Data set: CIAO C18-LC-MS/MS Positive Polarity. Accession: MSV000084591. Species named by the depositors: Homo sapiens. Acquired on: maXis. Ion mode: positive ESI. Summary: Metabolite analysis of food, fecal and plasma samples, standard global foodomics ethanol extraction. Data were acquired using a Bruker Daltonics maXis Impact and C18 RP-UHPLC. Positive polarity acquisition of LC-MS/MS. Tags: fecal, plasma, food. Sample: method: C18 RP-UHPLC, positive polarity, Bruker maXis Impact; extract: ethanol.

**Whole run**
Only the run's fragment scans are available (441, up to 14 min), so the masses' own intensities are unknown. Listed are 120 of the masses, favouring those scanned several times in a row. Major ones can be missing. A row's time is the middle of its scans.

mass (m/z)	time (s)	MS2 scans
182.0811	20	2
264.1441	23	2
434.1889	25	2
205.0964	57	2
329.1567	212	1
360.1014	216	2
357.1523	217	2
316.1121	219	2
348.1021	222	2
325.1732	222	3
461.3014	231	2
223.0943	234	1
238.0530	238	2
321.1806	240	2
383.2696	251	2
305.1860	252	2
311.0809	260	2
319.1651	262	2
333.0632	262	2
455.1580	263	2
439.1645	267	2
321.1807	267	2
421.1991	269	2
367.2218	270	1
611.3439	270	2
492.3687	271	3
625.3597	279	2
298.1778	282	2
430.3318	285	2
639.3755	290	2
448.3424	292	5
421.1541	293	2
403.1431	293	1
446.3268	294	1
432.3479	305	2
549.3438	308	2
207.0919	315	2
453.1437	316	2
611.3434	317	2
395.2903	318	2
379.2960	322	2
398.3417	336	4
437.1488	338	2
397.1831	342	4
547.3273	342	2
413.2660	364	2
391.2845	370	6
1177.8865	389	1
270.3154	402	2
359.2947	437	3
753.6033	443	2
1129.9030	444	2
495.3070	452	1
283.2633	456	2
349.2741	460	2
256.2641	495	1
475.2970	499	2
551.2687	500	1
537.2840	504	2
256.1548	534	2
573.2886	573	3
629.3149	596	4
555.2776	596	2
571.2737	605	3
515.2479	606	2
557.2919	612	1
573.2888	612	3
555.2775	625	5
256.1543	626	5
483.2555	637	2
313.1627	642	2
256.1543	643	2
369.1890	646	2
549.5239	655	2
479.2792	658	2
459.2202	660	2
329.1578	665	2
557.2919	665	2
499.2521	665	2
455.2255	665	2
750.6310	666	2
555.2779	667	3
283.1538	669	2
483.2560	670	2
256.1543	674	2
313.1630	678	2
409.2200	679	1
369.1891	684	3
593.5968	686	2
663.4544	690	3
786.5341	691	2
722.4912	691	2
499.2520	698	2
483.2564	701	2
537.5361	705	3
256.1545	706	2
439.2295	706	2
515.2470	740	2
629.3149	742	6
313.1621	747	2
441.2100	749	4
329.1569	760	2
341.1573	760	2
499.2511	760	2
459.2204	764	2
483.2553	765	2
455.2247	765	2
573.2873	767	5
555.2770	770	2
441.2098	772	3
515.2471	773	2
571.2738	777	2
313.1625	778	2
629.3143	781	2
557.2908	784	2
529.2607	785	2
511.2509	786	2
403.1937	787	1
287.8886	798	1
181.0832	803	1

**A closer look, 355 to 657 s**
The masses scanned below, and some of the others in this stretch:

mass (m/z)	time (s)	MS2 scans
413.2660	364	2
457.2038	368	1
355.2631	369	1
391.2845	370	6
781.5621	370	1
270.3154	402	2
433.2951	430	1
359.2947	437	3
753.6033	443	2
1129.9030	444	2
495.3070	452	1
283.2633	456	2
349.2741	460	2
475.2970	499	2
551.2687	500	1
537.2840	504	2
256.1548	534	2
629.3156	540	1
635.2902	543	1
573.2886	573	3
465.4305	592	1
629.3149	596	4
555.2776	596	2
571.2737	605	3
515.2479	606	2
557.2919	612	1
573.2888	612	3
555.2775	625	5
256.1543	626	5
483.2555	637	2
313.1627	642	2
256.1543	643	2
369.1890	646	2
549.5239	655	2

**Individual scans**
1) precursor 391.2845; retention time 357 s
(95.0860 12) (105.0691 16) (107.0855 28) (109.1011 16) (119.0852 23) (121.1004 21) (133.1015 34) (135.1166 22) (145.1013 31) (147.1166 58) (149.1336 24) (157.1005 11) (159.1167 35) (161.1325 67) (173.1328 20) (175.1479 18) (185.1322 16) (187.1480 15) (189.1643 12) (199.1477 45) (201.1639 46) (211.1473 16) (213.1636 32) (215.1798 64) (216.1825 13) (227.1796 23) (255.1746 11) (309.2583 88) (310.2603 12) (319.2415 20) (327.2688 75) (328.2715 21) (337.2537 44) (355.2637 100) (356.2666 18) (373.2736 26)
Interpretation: [M+H]+, C24H38O4, CC(CCC(=O)O)C1CCC2C3CCC4CC(O)CCC4(C)C3CC(=O)C12C, 12-Ketolithocholic acid [level 2]. Belongs to Steroids and steroid derivatives.
Assigned peaks:
  95.0860 C7H11+
  105.0691 C8H9+
  107.0855 C8H11+
  109.1011 C8H13+
  119.0852 C9H11+
  121.1004 C9H13+
  133.1015 C10H13+
  135.1166 C10H15+
  145.1013 C11H13+
  147.1166 C11H15+
  157.1005 C12H13+
  159.1167 C12H15+
  161.1325 C12H17+
  173.1328 C13H17+
  175.1479 C13H19+
  185.1322 C14H17+
  187.1480 C14H19+
  189.1643 C14H21+
  199.1477 C15H19+ (loss of C9H20O4)
  201.1639 C15H21+ (loss of C9H18O4)
  211.1473 C16H19+
  213.1636 C16H21+ (loss of C8H18O4)
  215.1798 C16H23+ (loss of C8H16O4)
  227.1796 C17H23+ (loss of C7H16O4)
  319.2415 C24H31+
  355.2637 C24H35O2+ (loss of 2 H2O)
  373.2736 C24H37O3+ (loss of H2O)

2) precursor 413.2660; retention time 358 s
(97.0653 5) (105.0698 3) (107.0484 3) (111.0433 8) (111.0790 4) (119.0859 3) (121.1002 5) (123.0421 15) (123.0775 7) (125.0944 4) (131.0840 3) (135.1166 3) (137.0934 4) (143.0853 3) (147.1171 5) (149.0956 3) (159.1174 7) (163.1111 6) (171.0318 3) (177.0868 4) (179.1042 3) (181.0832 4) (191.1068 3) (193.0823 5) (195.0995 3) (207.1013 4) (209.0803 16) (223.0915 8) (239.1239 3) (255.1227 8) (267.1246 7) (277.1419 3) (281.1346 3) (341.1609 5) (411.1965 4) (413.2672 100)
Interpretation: Best ion formula, uncertain: C24H38NaO4+. Estimated probability 0.80.
Assigned peaks:
  97.0653 C6H9O+
  105.0698 C8H9+
  107.0484 C7H7O+
  111.0433 C6H7O2+
  119.0859 C9H11+
  121.1002 C9H13+
  135.1166 C10H15+
  137.0934 C7H14NaO+
  143.0853 C11H11+
  147.1171 C11H15+
  149.0956 C10H13O+
  159.1174 C12H15+
  163.1111 C11H15O+
  179.1042 C9H16NaO2+
  191.1068 C12H15O2+
  193.0823 C9H14NaO3+
  207.1013 C12H15O3+
  239.1239 C11H20NaO4+ (loss of C13H18)
  277.1419 C16H21O4+ (loss of C8H17Na)
  413.2672 C24H38NaO4+ precursor

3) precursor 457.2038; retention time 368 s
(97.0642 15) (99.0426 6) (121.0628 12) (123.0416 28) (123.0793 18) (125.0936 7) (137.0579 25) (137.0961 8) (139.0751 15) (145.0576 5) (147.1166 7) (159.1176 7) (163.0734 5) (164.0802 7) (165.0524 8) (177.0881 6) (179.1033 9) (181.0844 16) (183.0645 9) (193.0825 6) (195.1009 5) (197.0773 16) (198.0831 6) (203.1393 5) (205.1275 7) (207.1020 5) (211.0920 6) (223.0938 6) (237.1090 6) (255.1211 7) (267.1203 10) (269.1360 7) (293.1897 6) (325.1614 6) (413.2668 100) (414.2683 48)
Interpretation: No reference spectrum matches. Formula: undetermined. By mass alone: 147.1166 C11H15+, 137.0961 C9H13O+, 97.0642 C6H9O+.

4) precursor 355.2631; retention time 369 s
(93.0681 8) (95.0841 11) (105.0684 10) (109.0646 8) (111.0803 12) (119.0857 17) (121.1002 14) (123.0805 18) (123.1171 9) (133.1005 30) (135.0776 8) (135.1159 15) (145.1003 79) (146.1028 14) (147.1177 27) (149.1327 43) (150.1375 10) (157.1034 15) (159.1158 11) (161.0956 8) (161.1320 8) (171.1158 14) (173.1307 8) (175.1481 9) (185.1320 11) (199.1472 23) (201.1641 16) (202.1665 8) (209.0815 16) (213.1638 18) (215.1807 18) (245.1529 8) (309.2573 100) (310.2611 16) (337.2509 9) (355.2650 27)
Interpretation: This mass peaks at the same time as that of scan 1, and together they fit one molecule, C24H38O4, as [M+H]+ there and [M+H-2H2O]+ here. That would make the ion C24H35O2+.
Assigned peaks:
  109.0646 C7H9O+
  111.0803 C7H11O+
  119.0857 C9H11+
  121.1002 C9H13+
  123.1171 C9H15+
  133.1005 C10H13+
  135.1159 C10H15+
  145.1003 C11H13+
  149.1327 C11H17+
  159.1158 C12H15+ (loss of C12H20O2)
  161.0956 C11H13O+ (loss of C13H22O)
  161.1320 C12H17+ (loss of C12H18O2)
  171.1158 C13H15+ (loss of C11H20O2)
  175.1481 C13H19+ (loss of C11H16O2)
  185.1320 C14H17+ (loss of C10H18O2)
  199.1472 C15H19+ (loss of C9H16O2)
  201.1641 C15H21+ (loss of C9H14O2)
  213.1638 C16H21+ (loss of C8H14O2)
  245.1529 C16H21O2+ (loss of C8H14)
  309.2573 C23H33+ (loss of CH2O2)
  337.2509 C24H33O+ (loss of H2O)
  355.2650 C24H35O2+ precursor

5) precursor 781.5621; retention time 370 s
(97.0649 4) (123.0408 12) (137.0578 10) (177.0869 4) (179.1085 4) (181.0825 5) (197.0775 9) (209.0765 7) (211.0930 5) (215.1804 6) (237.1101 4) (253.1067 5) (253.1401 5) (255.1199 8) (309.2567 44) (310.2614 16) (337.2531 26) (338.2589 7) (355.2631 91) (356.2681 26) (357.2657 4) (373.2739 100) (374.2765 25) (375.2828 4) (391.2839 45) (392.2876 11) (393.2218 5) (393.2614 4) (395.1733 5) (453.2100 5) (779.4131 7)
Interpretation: This mass peaks at the same time as that of scan 1, and the two masses fit one molecule, C24H38O4, as [M+H]+ there and [2M+H]+ here. So this ion is probably C48H77O8+.
Assigned peaks:
  97.0649 C6H9O+
  253.1067 C13H17O5+
  309.2567 C23H33+
  355.2631 C24H35O2+
  373.2739 C24H37O3+
  391.2839 C24H39O4+
  393.2218 C29H29O+
  393.2614 C23H37O5+

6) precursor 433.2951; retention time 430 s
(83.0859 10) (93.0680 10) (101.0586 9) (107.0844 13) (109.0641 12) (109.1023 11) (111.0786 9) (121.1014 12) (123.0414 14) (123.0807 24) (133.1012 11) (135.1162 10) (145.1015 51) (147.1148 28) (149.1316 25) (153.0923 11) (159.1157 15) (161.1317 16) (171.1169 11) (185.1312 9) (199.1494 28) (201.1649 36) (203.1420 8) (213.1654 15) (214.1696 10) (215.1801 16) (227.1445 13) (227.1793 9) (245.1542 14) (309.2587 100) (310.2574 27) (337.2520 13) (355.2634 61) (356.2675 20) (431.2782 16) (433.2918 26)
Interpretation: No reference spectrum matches. Formula: undetermined. By mass alone: 171.1169 C13H15+, 161.1317 C12H17+, 149.1316 C11H17+, 135.1162 C10H15+, 133.1012 C10H13+, 121.1014 C9H13+, 109.0641 C7H9O+, 83.0859 C6H11+.

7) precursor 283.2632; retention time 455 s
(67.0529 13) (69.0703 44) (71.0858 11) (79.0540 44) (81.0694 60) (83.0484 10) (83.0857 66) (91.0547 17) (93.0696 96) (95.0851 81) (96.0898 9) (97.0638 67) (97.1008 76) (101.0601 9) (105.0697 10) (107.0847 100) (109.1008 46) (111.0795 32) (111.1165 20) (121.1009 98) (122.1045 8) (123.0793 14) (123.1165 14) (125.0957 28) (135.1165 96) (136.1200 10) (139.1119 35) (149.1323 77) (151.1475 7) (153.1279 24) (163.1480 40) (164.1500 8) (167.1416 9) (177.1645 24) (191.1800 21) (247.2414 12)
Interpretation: Ion C18H35O2+, likely [M+H]+ of C18H34O2; structure open. Estimated probability 0.86. Likely class: Fatty Acyls.
Assigned peaks:
  69.0703 C5H9+
  71.0858 C5H11+
  79.0540 C6H7+
  81.0694 C6H9+
  83.0484 C5H7O+
  83.0857 C6H11+
  91.0547 C7H7+
  93.0696 C7H9+
  95.0851 C7H11+ (loss of C11H24O2)
  97.0638 C6H9O+ (loss of C12H26O)
  97.1008 C7H13+ (loss of C11H22O2)
  101.0601 C5H9O2+ (loss of C13H26)
  105.0697 C8H9+
  107.0847 C8H11+
  109.1008 C8H13+ (loss of C10H22O2)
  111.0795 C7H11O+ (loss of C11H24O)
  111.1165 C8H15+ (loss of C10H20O2)
  121.1009 C9H13+
  123.1165 C9H15+ (loss of C9H20O2)
  125.0957 C8H13O+ (loss of C10H22O)
  135.1165 C10H15+
  139.1119 C9H15O+ (loss of C9H20O)
  149.1323 C11H17+
  151.1475 C11H19+ (loss of C7H16O2)
  153.1279 C10H17O+ (loss of C8H18O)
  247.2414 C18H31+ (loss of 2 H2O)

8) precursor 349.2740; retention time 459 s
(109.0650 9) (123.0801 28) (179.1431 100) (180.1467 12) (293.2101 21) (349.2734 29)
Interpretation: Ion formula C22H37O3+; adduct and structure open. Estimated probability 1.00.
Assigned peaks:
  109.0650 C7H9O+
  179.1431 C12H19O+ (loss of C10H18O2)
  293.2101 C18H29O3+ (loss of C4H8)
  349.2734 C22H37O3+ precursor

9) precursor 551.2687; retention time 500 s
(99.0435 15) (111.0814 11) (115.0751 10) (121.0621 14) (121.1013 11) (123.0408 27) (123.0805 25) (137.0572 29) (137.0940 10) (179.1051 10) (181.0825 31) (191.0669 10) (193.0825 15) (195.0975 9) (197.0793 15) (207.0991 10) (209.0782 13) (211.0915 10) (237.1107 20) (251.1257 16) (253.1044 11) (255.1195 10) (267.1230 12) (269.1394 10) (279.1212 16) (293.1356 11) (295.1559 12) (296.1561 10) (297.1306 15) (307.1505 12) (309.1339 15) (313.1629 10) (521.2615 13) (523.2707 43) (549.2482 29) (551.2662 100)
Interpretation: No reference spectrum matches. Formula: undetermined. By mass alone: 121.1013 C9H13+, 115.0751 C6H11O2+, 99.0435 C5H7O2+.

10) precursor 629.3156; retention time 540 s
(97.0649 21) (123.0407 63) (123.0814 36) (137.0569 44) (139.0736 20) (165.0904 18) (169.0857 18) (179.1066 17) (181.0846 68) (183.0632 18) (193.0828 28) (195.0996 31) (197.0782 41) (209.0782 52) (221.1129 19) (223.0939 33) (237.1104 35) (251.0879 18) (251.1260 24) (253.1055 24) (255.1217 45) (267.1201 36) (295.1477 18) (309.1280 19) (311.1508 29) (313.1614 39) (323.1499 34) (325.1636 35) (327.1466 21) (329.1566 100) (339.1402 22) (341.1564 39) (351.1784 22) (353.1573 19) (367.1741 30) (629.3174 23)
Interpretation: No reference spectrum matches. Formula: undetermined. By mass alone: 169.0857 C9H13O3+, 97.0649 C6H9O+.

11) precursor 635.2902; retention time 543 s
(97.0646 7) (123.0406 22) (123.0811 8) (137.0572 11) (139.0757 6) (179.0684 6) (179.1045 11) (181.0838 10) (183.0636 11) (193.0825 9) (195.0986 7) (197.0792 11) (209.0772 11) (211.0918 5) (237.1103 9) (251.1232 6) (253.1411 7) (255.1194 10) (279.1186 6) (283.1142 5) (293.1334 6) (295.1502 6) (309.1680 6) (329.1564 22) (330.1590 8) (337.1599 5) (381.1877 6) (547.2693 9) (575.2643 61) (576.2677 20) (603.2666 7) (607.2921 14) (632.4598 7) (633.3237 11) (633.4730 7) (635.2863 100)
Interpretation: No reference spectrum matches. Formula: undetermined. By mass alone: 97.0646 C6H9O+.

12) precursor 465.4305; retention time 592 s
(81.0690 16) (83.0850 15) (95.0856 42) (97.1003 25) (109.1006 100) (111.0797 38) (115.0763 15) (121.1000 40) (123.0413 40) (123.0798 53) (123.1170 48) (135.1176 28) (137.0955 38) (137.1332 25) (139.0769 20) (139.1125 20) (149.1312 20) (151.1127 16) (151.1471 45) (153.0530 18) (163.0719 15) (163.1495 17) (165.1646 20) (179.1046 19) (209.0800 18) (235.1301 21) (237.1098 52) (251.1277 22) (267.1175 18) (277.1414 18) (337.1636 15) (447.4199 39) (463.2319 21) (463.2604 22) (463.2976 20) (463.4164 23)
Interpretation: Best ion formula, uncertain: C30H57O3+. Estimated probability 0.66.
Assigned peaks:
  81.0690 C6H9+
  83.0850 C6H11+
  95.0856 C7H11+
  97.1003 C7H13+
  109.1006 C8H13+
  111.0797 C7H11O+
  121.1000 C9H13+
  123.1170 C9H15+
  137.0955 C9H13O+
  149.1312 C11H17+
  151.1471 C11H19+
  447.4199 C30H55O2+ (loss of H2O)

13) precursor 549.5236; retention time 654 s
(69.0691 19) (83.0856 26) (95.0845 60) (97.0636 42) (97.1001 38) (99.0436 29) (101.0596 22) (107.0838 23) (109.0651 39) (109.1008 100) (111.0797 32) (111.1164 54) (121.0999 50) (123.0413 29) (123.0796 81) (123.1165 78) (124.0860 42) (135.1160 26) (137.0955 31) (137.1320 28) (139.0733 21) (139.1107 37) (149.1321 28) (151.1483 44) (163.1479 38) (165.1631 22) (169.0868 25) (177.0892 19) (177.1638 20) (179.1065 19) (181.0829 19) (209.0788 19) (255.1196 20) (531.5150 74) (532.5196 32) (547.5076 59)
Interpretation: Formula only (level 4): ion C36H69O3+; adduct uncertain.
Assigned peaks:
  69.0691 C5H9+
  83.0856 C6H11+
  95.0845 C7H11+
  97.0636 C6H9O+
  97.1001 C7H13+
  99.0436 C5H7O2+
  101.0596 C5H9O2+
  109.0651 C7H9O+
  109.1008 C8H13+
  111.0797 C7H11O+
  111.1164 C8H15+
  123.1165 C9H15+
  135.1160 C10H15+
  137.0955 C9H13O+
  137.1320 C10H17+
  139.1107 C9H15O+
  149.1321 C11H17+
  151.1483 C11H19+
  163.1479 C12H19+
  165.1631 C12H21+
  177.1638 C13H21+
  179.1065 C11H15O2+

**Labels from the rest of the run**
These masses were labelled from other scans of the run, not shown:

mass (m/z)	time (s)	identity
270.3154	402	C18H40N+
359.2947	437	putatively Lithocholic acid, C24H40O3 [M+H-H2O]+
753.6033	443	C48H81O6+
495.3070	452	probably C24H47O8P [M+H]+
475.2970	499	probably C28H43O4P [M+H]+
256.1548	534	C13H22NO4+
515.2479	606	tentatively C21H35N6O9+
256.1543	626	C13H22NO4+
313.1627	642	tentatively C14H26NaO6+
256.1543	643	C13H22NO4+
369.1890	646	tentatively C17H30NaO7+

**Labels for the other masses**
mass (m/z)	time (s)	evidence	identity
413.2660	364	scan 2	tentatively C24H38NaO4+
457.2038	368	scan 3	unknown
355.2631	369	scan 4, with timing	probably [M+H-2H2O]+ of the molecule that gives 391.2845 (putatively 12-Ketolithocholic acid)
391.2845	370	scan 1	putatively 12-Ketolithocholic acid, C24H38O4 [M+H]+
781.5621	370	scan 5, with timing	probably [2M+H]+ of the molecule that gives 391.2845 (putatively 12-Ketolithocholic acid)
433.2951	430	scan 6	unknown
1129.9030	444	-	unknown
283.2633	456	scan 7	probably C18H34O2 [M+H]+
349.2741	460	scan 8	C22H37O3+
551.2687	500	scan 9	unknown
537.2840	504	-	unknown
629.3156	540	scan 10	unknown
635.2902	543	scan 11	unknown
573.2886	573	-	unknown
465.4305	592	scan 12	tentatively C30H57O3+
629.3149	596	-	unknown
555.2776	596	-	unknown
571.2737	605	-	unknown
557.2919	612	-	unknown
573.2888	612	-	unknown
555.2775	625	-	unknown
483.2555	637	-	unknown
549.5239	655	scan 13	C36H69O3+

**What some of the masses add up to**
- At 370 s, 3 masses probably come from one molecule, putatively 12-Ketolithocholic acid (C24H38O4): 391.2845 [M+H]+, 355.2631 [M+H-2H2O]+ and 781.5621 [2M+H]+.